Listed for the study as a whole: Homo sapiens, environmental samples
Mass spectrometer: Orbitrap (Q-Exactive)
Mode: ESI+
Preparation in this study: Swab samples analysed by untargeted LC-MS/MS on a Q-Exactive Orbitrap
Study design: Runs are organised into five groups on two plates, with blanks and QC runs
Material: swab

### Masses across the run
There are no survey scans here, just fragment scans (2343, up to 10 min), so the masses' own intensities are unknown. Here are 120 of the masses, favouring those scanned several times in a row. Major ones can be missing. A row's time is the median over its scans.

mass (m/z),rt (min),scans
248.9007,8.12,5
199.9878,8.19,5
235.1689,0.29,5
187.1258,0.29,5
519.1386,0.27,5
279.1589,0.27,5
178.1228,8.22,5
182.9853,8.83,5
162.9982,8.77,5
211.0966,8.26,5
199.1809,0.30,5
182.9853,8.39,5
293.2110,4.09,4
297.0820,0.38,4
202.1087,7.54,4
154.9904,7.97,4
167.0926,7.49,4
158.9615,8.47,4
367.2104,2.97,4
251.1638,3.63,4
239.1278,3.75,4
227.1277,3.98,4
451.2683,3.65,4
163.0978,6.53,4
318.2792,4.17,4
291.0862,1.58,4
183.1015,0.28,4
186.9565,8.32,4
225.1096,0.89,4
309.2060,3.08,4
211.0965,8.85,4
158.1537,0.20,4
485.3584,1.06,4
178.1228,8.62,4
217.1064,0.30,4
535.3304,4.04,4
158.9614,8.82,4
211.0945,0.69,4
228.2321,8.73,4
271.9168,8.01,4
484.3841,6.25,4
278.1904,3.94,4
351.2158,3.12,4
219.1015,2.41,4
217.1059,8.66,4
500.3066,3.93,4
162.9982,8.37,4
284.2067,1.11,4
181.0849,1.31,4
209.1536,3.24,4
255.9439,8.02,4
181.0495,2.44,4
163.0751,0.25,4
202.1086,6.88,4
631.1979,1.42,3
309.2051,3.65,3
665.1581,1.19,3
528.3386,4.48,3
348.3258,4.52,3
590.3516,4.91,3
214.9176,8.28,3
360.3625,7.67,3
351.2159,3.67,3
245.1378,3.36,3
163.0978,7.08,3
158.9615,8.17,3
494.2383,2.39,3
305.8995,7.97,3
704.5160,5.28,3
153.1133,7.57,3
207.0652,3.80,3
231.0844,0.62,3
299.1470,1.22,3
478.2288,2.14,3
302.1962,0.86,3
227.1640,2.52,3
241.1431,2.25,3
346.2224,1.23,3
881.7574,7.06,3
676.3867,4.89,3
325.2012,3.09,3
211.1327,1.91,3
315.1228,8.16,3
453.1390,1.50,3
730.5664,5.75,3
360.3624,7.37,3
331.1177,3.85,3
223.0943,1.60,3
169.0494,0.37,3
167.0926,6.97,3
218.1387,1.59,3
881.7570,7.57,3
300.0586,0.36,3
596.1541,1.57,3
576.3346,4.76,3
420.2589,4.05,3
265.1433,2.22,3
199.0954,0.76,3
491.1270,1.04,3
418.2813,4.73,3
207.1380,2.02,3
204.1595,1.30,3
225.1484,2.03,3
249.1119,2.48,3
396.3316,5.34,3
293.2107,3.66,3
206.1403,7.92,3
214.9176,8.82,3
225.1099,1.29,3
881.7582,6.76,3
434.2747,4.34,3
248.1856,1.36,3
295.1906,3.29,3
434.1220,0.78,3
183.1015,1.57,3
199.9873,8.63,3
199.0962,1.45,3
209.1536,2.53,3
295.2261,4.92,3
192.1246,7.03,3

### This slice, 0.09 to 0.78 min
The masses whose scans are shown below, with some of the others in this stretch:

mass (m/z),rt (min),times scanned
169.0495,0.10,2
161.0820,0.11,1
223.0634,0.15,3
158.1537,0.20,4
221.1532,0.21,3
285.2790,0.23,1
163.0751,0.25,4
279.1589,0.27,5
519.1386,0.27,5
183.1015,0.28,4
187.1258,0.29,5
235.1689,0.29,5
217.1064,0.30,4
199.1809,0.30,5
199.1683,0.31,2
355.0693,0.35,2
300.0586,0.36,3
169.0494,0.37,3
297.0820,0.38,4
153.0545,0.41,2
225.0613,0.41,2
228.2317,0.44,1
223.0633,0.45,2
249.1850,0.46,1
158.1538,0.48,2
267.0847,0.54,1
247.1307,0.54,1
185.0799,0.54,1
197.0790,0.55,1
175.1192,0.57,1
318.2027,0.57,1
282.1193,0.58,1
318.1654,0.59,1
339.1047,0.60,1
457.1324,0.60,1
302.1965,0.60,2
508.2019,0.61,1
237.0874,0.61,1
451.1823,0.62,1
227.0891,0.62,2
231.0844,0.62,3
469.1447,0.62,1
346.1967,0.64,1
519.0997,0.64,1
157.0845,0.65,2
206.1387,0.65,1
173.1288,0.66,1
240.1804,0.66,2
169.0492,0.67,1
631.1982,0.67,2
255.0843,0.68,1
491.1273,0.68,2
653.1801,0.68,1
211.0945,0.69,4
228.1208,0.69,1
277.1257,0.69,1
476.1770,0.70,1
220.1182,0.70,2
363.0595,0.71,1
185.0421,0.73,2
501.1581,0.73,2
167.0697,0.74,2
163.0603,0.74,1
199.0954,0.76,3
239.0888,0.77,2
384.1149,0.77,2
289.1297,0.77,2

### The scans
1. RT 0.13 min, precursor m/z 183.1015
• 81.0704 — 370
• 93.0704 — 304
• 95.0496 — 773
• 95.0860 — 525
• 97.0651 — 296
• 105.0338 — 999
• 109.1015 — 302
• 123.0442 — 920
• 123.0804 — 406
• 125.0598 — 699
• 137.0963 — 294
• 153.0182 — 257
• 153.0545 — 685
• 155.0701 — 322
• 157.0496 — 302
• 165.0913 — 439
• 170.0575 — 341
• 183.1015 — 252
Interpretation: Likely formula C10H14O3 ([M+H]+, ion C10H15O3+).
Peak assignments: 81.0704: C6H9+ | 93.0704: C7H9+ loss of C3H6O3 | 95.0496: C6H7O+ loss of C4H8O2 | 95.0860: C7H11+ loss of C3H4O3 | 97.0651: C6H9O+ loss of C4H6O2 | 105.0338: C7H5O+ | 109.1015: C8H13+ loss of C2H2O3 | 123.0442: C7H7O2+ loss of C3H8O | 123.0804: C8H11O+ loss of C2H4O2 | 125.0598: C7H9O2+ loss of C3H6O | 137.0963: C9H13O+ loss of CH2O2 | 153.0545: C8H9O3+ loss of C2H6 | 155.0701: C8H11O3+ loss of C2H4 | 165.0913: C10H13O2+ loss of H2O | 183.1015: precursor

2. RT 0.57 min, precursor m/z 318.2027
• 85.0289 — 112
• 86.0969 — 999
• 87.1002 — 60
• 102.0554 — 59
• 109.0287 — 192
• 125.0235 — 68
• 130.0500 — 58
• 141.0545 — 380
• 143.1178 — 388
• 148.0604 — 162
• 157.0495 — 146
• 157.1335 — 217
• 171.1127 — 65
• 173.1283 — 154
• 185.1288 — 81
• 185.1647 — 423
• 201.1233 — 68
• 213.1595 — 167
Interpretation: Likely formula C14H27N3O5 ([M+H]+, ion C14H28N3O5+).
Ranked candidates for C14H27N3O5 [M+H]+: Ile-Ser-Val, CCC(C)C(N)C(=O)NC(CO)C(=O)NC(C(=O)O)C(C)C: 8% | Leu-Val-Ser, CC(C)CC(N)C(=O)NC(C(=O)NC(CO)C(=O)O)C(C)C: 7% | Val-Leu-Ser, CC(C)CC(NC(=O)C(N)C(C)C)C(=O)NC(CO)C(=O)O: 7% | Val-Ile-Ser, CCC(C)C(NC(=O)C(N)C(C)C)C(=O)NC(CO)C(=O)O: 7% | Leu-Ser-Val, CC(C)CC(N)C(=O)NC(CO)C(=O)NC(C(=O)O)C(C)C: 5% | something else: 66%
Peak assignments: 85.0289: C4H5O2+ | 86.0969: C5H12N+ | 102.0554: C4H8NO2+ | 109.0287: C6H5O2+ | 125.0235: C6H5O3+ | 130.0500: C5H8NO3+ | 141.0545: C7H9O3+ | 143.1178: C7H15N2O+ | 148.0604: C5H10NO4+ | 157.0495: C7H9O4+ | 157.1335: C8H17N2O+ | 171.1127: C8H15N2O2+ | 173.1283: C8H17N2O2+ | 185.1288: C9H17N2O2+ | 185.1647: C10H21N2O+ | 201.1233: C9H17N2O3+ | 213.1595: C11H21N2O2+

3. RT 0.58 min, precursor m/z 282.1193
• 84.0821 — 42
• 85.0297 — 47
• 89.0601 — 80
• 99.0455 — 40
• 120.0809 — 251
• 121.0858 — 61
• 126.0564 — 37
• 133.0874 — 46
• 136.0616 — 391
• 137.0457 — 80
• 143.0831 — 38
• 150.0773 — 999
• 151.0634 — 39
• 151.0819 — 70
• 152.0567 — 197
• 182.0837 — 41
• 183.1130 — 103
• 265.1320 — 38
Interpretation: The ion is C11H16N5O4+.
Peak assignments: 89.0601: C4H9O2+ | 120.0809: C8H10N+ | 136.0616: C5H6N5+ | 137.0457: C5H5N4O+ | 150.0773: C6H8N5+ | 152.0567: C5H6N5O+ | 183.1130: C9H15N2O2+ loss of C2HN3O2

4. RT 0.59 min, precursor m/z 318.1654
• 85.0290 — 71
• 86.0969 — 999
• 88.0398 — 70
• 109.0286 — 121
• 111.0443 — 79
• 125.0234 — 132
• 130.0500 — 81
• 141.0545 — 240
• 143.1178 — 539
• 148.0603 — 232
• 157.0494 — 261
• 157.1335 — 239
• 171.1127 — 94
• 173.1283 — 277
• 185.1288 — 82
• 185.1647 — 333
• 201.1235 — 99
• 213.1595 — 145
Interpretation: Likely formula C13H23N3O6 ([M+H]+, ion C13H24N3O6+).
Peak assignments: 85.0290: C4H5O2+ | 86.0969: C5H12N+ | 88.0398: C3H6NO2+ | 109.0286: C6H5O2+ | 111.0443: C6H7O2+ | 125.0234: C6H5O3+ | 130.0500: C5H8NO3+ | 141.0545: C7H9O3+ | 143.1178: C7H15N2O+ | 148.0603: C5H10NO4+ | 157.0494: C7H9O4+ | 157.1335: C8H17N2O+ | 171.1127: C8H15N2O2+ | 173.1283: C8H17N2O2+ | 185.1288: C9H17N2O2+ | 185.1647: C10H21N2O+ | 201.1235: C9H17N2O3+ | 213.1595: C11H21N2O2+

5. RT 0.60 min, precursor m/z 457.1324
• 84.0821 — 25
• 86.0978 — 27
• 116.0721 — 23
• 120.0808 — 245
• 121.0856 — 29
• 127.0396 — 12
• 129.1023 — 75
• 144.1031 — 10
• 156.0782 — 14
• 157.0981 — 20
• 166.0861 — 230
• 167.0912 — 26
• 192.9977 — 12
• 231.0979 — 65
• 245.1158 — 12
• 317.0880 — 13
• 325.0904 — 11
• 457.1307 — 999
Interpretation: Small ions: 129.1023 C6H13N2O+, 120.0808 C8H10N+. Formula: undetermined. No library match.

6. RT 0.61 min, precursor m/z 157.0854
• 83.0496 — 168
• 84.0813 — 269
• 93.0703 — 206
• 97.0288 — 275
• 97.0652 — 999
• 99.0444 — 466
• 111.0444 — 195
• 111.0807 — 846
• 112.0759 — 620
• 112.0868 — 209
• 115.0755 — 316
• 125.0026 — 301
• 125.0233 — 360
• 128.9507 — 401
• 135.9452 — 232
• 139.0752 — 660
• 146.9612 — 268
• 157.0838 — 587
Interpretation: Mass differences fit H2O to 139.0752, C2H2O to 115.0755, CH2O2 to 111.0807, C2H4O2 to 97.0652. Small ions: 115.0755 C6H11O2+, 112.0759 C6H10NO+, 111.0807 C7H11O+, 111.0444 C6H7O2+, 99.0444 C5H7O2+, 97.0652 C6H9O+, 97.0288 C5H5O2+, 93.0703 C7H9+, 84.0813 C5H10N+, 83.0496 C5H7O+. Formula: undetermined. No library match.

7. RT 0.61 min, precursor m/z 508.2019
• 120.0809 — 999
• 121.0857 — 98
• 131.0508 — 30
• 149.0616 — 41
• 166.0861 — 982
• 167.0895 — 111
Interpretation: Ion formula probably C21H34NO13+. This ion alone may not settle the call.
Peak assignments: 120.0809: C8H10N+ | 166.0861: C9H12NO2+

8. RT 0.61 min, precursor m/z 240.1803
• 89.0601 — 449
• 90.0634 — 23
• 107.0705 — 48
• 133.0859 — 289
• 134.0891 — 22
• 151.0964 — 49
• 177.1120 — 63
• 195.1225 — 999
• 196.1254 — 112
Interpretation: [M+NH4]+ of C10H22O5, probably 3,6,9,12-Tetraoxatetradecan-1-ol, CCOCCOCCOCCOCCO.
Ranked candidates for C10H22O5 [M+NH4]+: 3,6,9,12-Tetraoxatetradecan-1-ol, CCOCCOCCOCCOCCO: 73% | something else: 27%
Peak assignments: 89.0601: C4H9O2+ | 107.0705: C4H11O3+ from *OCCOCCO | 151.0964: C6H15O4+ from *OCCOCCOCCO | 177.1120: C8H17O4+ | 195.1225: C8H19O5+ loss of C2H7N

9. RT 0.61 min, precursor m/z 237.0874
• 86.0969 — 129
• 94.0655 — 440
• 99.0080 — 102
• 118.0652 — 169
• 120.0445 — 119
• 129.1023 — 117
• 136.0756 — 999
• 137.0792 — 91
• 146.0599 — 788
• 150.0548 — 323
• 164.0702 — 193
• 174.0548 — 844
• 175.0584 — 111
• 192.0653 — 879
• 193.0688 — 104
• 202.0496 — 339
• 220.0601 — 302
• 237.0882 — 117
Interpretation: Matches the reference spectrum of Formylkynurenine. Formula C11H12N2O4, ion [M+H]+, structure NC(CC(=O)c1ccccc1NC=O)C(=O)O.
Peak assignments: 94.0655: C6H8N+ | 99.0080: C4H3O3+ | 118.0652: C8H8N+ | 120.0445: C7H6NO+ from *c1ccccc1NC=O | 136.0756: C8H10NO+ | 146.0599: C9H8NO+ loss of C2H5NO3 | 150.0548: C8H8NO2+ from *C(=O)c1ccccc1NC=O | 164.0702: C9H10NO2+ from *CC(=O)c1ccccc1NC=O | 174.0548: C10H8NO2+ loss of CH5NO2 | 192.0653: C10H10NO3+ loss of CH3NO | 202.0496: C11H8NO3+ loss of H2O + NH3 | 220.0601: C11H10NO4+ loss of NH3 | 237.0882: precursor

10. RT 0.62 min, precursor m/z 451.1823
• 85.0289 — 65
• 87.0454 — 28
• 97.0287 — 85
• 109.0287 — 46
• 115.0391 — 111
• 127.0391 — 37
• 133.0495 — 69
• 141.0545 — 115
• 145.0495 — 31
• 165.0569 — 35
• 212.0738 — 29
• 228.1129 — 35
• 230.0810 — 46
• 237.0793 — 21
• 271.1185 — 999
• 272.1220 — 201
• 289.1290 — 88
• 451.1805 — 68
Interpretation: Mass differences fit C6H12O6 to 271.1185. Small ions: 141.0545 C7H9O3+, 115.0391 C5H7O3+, 97.0287 C5H5O2+, 85.0289 C4H5O2+. Tentative formulas, best first: C20H27N4O8+, score 0.47. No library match.

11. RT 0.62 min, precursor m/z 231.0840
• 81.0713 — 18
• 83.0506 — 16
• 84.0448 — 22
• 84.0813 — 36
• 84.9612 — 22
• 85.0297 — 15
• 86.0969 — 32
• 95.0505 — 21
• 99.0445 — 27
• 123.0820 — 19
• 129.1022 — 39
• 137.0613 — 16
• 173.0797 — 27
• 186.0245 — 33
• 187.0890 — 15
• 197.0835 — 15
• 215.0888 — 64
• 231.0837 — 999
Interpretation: Small ions: 84.0813 C5H10N+, 84.0448 C4H6NO+. Formula: undetermined. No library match.

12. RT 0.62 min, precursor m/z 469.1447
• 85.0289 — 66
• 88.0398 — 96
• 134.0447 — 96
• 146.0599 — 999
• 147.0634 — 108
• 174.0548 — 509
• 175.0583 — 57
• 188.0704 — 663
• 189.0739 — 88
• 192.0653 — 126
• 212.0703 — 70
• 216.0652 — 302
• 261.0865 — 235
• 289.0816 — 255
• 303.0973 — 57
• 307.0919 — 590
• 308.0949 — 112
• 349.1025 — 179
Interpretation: Likely formula C20H24N2O11 ([M+H]+, ion C20H25N2O11+).
Ranked candidates for C20H24N2O11 [M+H]+: O=C(O)CC(NC(=O)CC1C(=O)N(C2OC(CO)C(O)C(O)C2O)c2ccccc21)C(=O)O: 19% | something else: 81%
Peak assignments: 85.0289: C4H5O2+ | 88.0398: C3H6NO2+ | 134.0447: C4H8NO4+ | 146.0599: C9H8NO+ | 174.0548: C10H8NO2+ | 188.0704: C11H10NO2+ | 192.0653: C10H10NO3+ | 212.0703: C13H10NO2+ | 216.0652: C12H10NO3+ | 261.0865: C13H13N2O4+ | 289.0816: C14H13N2O5+ | 303.0973: C15H15N2O5+ | 307.0919: C14H15N2O6+ | 349.1025: C16H17N2O7+

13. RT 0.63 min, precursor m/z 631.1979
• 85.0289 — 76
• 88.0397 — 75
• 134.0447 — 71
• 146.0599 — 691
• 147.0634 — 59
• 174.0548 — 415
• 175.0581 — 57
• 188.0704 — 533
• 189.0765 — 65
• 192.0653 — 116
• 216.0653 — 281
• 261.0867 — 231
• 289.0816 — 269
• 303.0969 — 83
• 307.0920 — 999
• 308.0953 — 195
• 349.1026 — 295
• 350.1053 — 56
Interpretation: Likely formula C26H34N2O16 ([M+H]+, ion C26H35N2O16+).
Ranked candidates for C26H34N2O16 [M+H]+: O=C(O)CC(NC(=O)CC1C(=O)N(C2OC(CO)C(OC3OC(CO)C(O)C(O)C3O)C(O)C2O)c2ccccc21)C(=O)O: 10% | O=C(O)CC(NC(=O)Cc1cn(C2OC(CO)C(O)C(O)C2OC2OC(CO)C(O)C(O)C2O)c2cccc(O)c12)C(=O)O (in silico): 3% | something else: 87%
Peak assignments: 85.0289: C4H5O2+ | 88.0397: C3H6NO2+ | 134.0447: C4H8NO4+ | 146.0599: C9H8NO+ | 174.0548: C10H8NO2+ | 188.0704: C11H10NO2+ | 192.0653: C10H10NO3+ | 216.0653: C12H10NO3+ | 261.0867: C13H13N2O4+ | 289.0816: C14H13N2O5+ | 307.0920: C14H15N2O6+ | 349.1026: C16H17N2O7+

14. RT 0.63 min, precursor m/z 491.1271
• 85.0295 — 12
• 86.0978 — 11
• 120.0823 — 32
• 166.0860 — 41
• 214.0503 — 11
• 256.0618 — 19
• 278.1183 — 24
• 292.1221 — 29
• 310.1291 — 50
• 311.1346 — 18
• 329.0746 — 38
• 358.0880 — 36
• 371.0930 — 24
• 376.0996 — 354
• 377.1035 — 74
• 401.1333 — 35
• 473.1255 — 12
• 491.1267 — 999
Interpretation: Elutes with scan 12, and together they fit one molecule, C20H24N2O11, as [M+H]+ there and [M+Na]+ here. The ion is then C20H24N2NaO11+.
Ranked candidates for C20H24N2O11 [M+Na]+: O=C(O)CC(NC(=O)CC1C(=O)N(C2OC(CO)C(O)C(O)C2O)c2ccccc21)C(=O)O: 16% | O=C(O)CC(NC(=O)Cc1c[nH]c2cc(OC3OC(CO)C(O)C(O)C3O)ccc12)C(=O)O (in silico): 13% | O=C(O)CC(NC(=O)Cc1c[nH]c2ccc(OC3OC(CO)C(O)C(O)C3O)cc12)C(=O)O (in silico): 4% | something else: 67%
Peak assignments: 166.0860: C9H12NO2+ | 256.0618: C14H10NO4+ | 278.1183: C18H16NO2+ | 310.1291: C15H20NO6+ | 329.0746: C14H14N2NaO6+ | 358.0880: C13H19NaO10+• | 376.0996: C16H19NNaO8+ | 401.1333: C18H22N2NaO7+ loss of C2H2O4 | 491.1267: precursor

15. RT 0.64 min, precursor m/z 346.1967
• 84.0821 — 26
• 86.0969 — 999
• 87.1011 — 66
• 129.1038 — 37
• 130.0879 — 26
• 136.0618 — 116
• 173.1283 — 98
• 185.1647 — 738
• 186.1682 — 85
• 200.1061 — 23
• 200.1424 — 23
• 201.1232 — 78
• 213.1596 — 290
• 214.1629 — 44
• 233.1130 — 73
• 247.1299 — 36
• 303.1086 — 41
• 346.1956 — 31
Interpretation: Likely formula C15H27N3O6 ([M+H]+, ion C15H28N3O6+).
Peak assignments: 86.0969: C5H12N+ | 173.1283: C8H17N2O2+ | 185.1647: C10H21N2O+ | 201.1232: C9H17N2O3+ | 213.1596: C11H21N2O2+ | 233.1130: C9H17N2O5+ | 346.1956: precursor

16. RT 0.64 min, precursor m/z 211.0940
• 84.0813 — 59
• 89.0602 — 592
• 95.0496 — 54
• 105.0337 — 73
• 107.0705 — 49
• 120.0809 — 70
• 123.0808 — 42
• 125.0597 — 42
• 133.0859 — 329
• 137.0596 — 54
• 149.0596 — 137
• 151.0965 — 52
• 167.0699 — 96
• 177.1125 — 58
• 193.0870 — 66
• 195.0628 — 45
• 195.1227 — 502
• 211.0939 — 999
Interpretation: Small ions: 133.0859 C6H13O3+, 120.0809 C8H10N+, 107.0705 C4H11O3+, 89.0602 C4H9O2+. Formula: undetermined. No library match.

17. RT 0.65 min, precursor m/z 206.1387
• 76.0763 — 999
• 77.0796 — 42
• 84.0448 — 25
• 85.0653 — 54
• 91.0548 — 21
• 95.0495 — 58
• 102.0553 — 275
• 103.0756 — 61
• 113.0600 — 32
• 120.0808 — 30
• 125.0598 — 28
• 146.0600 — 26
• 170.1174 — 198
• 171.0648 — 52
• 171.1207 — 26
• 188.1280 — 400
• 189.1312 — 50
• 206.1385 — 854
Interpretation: [M+H]+ of Dexpanthenol (C9H19NO4); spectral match. CC(C)(CO)C(O)C(=O)NCCCO No standard was run, so an isomer is possible.
Peak assignments: 76.0763: C3H10NO+ | 84.0448: C4H6NO+ | 85.0653: C5H9O+ | 95.0495: C6H7O+ | 102.0553: C4H8NO2+ from *C(=O)NCCCO | 103.0756: C5H11O2+ from *C(O)C(C)(C)CO | 113.0600: C6H9O2+ | 170.1174: C9H16NO2+ loss of 2 H2O | 188.1280: C9H18NO3+ loss of H2O | 206.1385: precursor

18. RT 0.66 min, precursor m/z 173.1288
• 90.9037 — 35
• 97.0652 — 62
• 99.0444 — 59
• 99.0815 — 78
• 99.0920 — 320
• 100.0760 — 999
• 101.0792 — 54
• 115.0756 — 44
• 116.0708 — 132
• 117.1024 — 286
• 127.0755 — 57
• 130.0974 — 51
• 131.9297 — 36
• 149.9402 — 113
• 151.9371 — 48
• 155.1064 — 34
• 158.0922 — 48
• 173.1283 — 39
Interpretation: Likely formula C8H16N2O2 ([M+H]+, ion C8H17N2O2+). Likely class: Carboxylic acids and derivatives.
Peak assignments: 97.0652: C6H9O+ loss of C2H8N2O | 99.0444: C5H7O2+ loss of C3H10N2 | 99.0815: C6H11O+ loss of C2H6N2O | 99.0920: C5H11N2+ loss of C3H6O2 | 100.0760: C5H10NO+ loss of C3H7NO | 115.0756: C6H11O2+ loss of C2H6N2 | 116.0708: C5H10NO2+ loss of C3H7N | 117.1024: C5H13N2O+ loss of C3H4O | 127.0755: C7H11O2+ loss of CH6N2 | 173.1283: precursor

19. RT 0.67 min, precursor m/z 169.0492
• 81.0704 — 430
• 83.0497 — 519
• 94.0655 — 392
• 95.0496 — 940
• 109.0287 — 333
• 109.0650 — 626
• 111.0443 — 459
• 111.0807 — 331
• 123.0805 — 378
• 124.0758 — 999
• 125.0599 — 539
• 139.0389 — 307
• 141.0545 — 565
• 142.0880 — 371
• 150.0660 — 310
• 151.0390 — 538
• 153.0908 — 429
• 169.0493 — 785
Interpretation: Likely formula C8H8O4 ([M+H]+, ion C8H9O4+).
Peak assignments: 81.0704: C6H9+ loss of C2O4 | 83.0497: C5H7O+ loss of C3H2O3 | 95.0496: C6H7O+ loss of C2H2O3 | 109.0287: C6H5O2+ loss of C2H4O2 | 111.0443: C6H7O2+ loss of C2H2O2 | 125.0599: C7H9O2+ loss of CO2 | 139.0389: C7H7O3+ loss of CH2O | 141.0545: C7H9O3+ loss of CO | 151.0390: C8H7O3+ loss of H2O | 169.0493: precursor

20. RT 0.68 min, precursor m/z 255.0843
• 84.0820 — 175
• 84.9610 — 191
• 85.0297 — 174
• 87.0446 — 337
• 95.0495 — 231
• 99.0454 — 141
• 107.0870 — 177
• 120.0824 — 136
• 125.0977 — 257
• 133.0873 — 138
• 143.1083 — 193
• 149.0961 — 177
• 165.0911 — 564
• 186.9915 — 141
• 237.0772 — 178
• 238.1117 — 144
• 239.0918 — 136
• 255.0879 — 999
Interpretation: Small ions: 149.0961 C10H13O+, 95.0495 C6H7O+, 87.0446 C4H7O2+. Formula: undetermined. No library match.

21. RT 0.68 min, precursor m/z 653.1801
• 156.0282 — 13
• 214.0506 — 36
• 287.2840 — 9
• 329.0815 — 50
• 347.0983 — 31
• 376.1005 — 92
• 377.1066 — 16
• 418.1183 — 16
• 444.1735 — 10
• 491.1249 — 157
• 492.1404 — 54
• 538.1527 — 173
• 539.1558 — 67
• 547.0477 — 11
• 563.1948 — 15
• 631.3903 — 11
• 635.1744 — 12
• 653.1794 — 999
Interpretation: Appears at about the same time as scan 13, and together they fit one molecule, C26H34N2O16, as [M+H]+ there and [M+Na]+ here. That would make the ion C26H34N2NaO16+.
Peak assignments: 214.0506: C12H8NO3+ | 347.0983: C14H19O10+ | 376.1005: C16H19NNaO8+ | 444.1735: C16H30NO13+ | 491.1249: C17H26NNaO14+• | 538.1527: C22H29NNaO13+ | 653.1794: precursor

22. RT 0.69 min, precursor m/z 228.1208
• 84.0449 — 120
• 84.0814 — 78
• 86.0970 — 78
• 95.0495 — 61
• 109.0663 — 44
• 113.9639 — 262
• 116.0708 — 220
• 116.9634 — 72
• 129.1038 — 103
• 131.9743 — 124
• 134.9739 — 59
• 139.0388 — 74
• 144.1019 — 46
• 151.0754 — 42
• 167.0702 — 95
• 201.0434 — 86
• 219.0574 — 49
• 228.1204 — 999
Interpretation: Elutes with scan 17, and the two masses fit one molecule, C9H19NO4, as [M+H]+ there and [M+Na]+ here. The ion is then C9H19NNaO4+.

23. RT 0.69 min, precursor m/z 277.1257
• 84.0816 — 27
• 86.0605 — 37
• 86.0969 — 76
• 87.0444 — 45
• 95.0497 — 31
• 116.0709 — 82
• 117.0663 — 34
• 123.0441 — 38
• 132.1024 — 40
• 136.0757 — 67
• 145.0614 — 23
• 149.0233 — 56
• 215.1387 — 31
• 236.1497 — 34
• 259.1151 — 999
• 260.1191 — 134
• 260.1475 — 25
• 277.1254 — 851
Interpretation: Likely formula C10H22O7 ([M+Na]+, ion C10H22NaO7+).
Peak assignments: 87.0444: C4H7O2+ | 259.1151: C10H20NaO6+ loss of H2O | 277.1254: precursor

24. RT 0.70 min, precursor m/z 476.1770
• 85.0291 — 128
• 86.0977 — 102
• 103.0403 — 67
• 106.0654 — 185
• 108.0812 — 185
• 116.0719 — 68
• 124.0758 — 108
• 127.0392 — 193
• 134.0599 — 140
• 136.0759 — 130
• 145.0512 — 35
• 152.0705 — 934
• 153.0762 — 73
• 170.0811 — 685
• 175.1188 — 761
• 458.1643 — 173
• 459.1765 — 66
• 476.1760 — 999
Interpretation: Tentatively Cc1ncc(COC2OC(COC(=O)CC(C)(O)CC(=O)O)C(O)C(O)C2O)c(CO)c1O or a related isomer (C20H29NO12, [M+H]+).
Ranked candidates for C20H29NO12 [M+H]+: Cc1ncc(COC2OC(COC(=O)CC(C)(O)CC(=O)O)C(O)C(O)C2O)c(CO)c1O: 23% | something else: 77%
Peak assignments: 85.0291: C4H5O2+ | 106.0654: C7H8N+ | 108.0812: C7H10N+ | 124.0758: C7H10NO+ | 127.0392: C6H7O3+ | 134.0599: C8H8NO+ | 136.0759: C8H10NO+ | 152.0705: C8H10NO2+ | 170.0811: C8H12NO3+ | 476.1760: precursor

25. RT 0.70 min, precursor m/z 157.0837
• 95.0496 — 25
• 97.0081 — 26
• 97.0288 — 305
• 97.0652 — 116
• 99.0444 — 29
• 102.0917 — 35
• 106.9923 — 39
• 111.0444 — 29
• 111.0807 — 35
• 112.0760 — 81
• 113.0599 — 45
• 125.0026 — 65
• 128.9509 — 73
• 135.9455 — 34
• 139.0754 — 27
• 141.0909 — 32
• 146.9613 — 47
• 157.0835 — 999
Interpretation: Ion formula probably C6H14NaO3+. The call may need more than this one scan.

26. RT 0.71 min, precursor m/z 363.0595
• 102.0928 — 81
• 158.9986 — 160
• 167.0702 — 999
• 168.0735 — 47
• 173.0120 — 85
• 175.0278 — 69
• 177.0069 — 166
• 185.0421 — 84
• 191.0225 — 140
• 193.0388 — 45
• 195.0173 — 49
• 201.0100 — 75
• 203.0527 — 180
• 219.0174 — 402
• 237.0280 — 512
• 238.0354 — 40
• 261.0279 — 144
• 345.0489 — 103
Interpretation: Probably not a sample metabolite as such: calcium adduct ion, CaC9H22NO9Cl+.

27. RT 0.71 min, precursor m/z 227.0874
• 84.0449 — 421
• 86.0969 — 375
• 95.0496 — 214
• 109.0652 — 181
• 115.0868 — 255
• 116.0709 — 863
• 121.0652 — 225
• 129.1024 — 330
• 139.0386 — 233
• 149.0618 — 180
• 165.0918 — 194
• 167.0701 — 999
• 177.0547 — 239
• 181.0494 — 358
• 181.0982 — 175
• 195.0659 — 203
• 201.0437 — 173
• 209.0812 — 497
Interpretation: Small ions: 165.0918 C10H13O2+, 84.0449 C4H6NO+. Formula: undetermined. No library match.

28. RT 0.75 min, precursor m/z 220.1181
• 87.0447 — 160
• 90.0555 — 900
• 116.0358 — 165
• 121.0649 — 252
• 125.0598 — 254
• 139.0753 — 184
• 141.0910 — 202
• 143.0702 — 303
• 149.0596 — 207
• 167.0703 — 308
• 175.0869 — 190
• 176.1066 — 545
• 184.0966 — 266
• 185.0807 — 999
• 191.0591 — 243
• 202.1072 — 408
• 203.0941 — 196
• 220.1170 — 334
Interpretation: Likely formula C9H17NO5 ([M+H]+, ion C9H18NO5+).
Ranked candidates for C9H17NO5 [M+H]+: pantothenic acid, CC(C)(CO)C(O)C(=O)NCCC(=O)O: 46% | 2-[(2,4-dihydroxy-3,3-dimethylbutanoyl)amino]propanoic acid, CC(NC(=O)C(O)C(C)(C)CO)C(=O)O: 4% | CC(C)(CO)C(O)C(=O)OCCC(N)=O: 3% | something else: 47%
Peak assignments: 87.0447: C4H7O2+ | 90.0555: C3H8NO2+ | 121.0649: C8H9O+ | 125.0598: C7H9O2+ | 139.0753: C8H11O2+ | 141.0910: C8H13O2+ loss of CH5NO3 | 143.0702: C7H11O3+ loss of C2H7NO2 | 149.0596: C9H9O2+ | 167.0703: C9H11O3+ loss of 2 H2O + NH3 | 184.0966: C9H14NO3+ loss of 2 H2O | 185.0807: C9H13O4+ loss of H2O + NH3 | 202.1072: C9H16NO4+ loss of H2O | 220.1170: precursor

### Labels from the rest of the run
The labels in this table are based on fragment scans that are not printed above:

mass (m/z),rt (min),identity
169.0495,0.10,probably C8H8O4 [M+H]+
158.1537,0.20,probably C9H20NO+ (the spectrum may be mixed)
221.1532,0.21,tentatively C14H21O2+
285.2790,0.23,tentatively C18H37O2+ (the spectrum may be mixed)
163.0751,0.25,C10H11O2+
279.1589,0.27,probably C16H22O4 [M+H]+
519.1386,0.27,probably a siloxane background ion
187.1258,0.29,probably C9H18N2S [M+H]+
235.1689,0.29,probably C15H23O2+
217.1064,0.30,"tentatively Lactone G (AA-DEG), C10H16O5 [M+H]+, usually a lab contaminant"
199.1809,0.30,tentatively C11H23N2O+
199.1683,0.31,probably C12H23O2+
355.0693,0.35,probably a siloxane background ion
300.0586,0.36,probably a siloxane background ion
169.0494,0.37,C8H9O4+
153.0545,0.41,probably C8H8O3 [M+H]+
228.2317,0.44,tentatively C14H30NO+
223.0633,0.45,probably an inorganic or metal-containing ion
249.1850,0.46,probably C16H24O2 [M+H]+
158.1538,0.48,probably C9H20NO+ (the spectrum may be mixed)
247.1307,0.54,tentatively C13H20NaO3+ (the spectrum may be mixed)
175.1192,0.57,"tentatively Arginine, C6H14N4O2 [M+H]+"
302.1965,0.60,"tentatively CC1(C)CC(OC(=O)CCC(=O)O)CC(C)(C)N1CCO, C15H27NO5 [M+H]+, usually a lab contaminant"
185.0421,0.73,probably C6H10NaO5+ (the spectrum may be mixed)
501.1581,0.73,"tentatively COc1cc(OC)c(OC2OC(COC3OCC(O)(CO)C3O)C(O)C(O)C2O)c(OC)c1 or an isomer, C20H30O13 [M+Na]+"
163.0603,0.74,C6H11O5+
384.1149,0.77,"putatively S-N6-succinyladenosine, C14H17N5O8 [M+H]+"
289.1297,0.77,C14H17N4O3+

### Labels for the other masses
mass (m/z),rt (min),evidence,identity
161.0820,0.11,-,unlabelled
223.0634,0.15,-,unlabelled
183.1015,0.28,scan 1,probably C10H14O3 [M+H]+
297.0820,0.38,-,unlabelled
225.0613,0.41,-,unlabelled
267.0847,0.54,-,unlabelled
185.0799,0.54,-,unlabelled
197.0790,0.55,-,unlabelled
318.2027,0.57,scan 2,probably C14H27N3O5 [M+H]+
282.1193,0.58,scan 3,C11H16N5O4+
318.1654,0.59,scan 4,probably C13H23N3O6 [M+H]+
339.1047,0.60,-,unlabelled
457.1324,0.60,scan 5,unlabelled
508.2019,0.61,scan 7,tentatively C21H34NO13+
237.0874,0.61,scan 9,"putatively Formylkynurenine, C11H12N2O4 [M+H]+"
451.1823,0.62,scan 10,unlabelled
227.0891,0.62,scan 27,unlabelled
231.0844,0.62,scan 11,unlabelled
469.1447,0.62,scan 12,probably C20H24N2O11 [M+H]+
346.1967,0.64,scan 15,probably C15H27N3O6 [M+H]+
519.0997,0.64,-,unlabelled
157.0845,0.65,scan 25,tentatively C6H14NaO3+
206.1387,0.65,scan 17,"putatively Dexpanthenol, C9H19NO4 [M+H]+"
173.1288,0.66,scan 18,probably C8H16N2O2 [M+H]+
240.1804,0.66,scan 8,"likely 3,6,9,12-Tetraoxatetradecan-1-ol, C10H22O5 [M+NH4]+, usually a lab contaminant"
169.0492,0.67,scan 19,probably C8H8O4 [M+H]+
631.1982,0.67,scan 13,probably C26H34N2O16 [M+H]+
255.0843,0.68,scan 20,unlabelled
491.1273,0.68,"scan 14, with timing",probably [M+Na]+ of the molecule that gives 469.1447 (C20H24N2O11)
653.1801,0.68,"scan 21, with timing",probably [M+Na]+ of the molecule that gives 631.1982 (C26H34N2O16)
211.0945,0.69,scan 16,unlabelled
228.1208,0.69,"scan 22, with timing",probably [M+Na]+ of the molecule that gives 206.1387 (putatively Dexpanthenol)
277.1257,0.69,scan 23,probably C10H22O7 [M+Na]+
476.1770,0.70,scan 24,"tentatively Cc1ncc(COC2OC(COC(=O)CC(C)(O)CC(=O)O)C(O)C(O)C2O)c(CO)c1O or an isomer, C20H29NO12 [M+H]+"
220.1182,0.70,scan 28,probably C9H17NO5 [M+H]+
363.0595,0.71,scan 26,probably a calcium adduct ion
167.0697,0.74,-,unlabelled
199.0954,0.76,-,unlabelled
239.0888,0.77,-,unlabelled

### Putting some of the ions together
- At 0.62 min, 2 masses probably come from one molecule, C20H24N2O11: 469.1447 [M+H]+ and 491.1273 [M+Na]+.
- At 0.65 min, 2 masses probably come from one molecule, putatively Dexpanthenol (C9H19NO4): 206.1387 [M+H]+ and 228.1208 [M+Na]+.
- At 0.67 min, 2 masses probably come from one molecule, C26H34N2O16: 631.1982 [M+H]+ and 653.1801 [M+Na]+.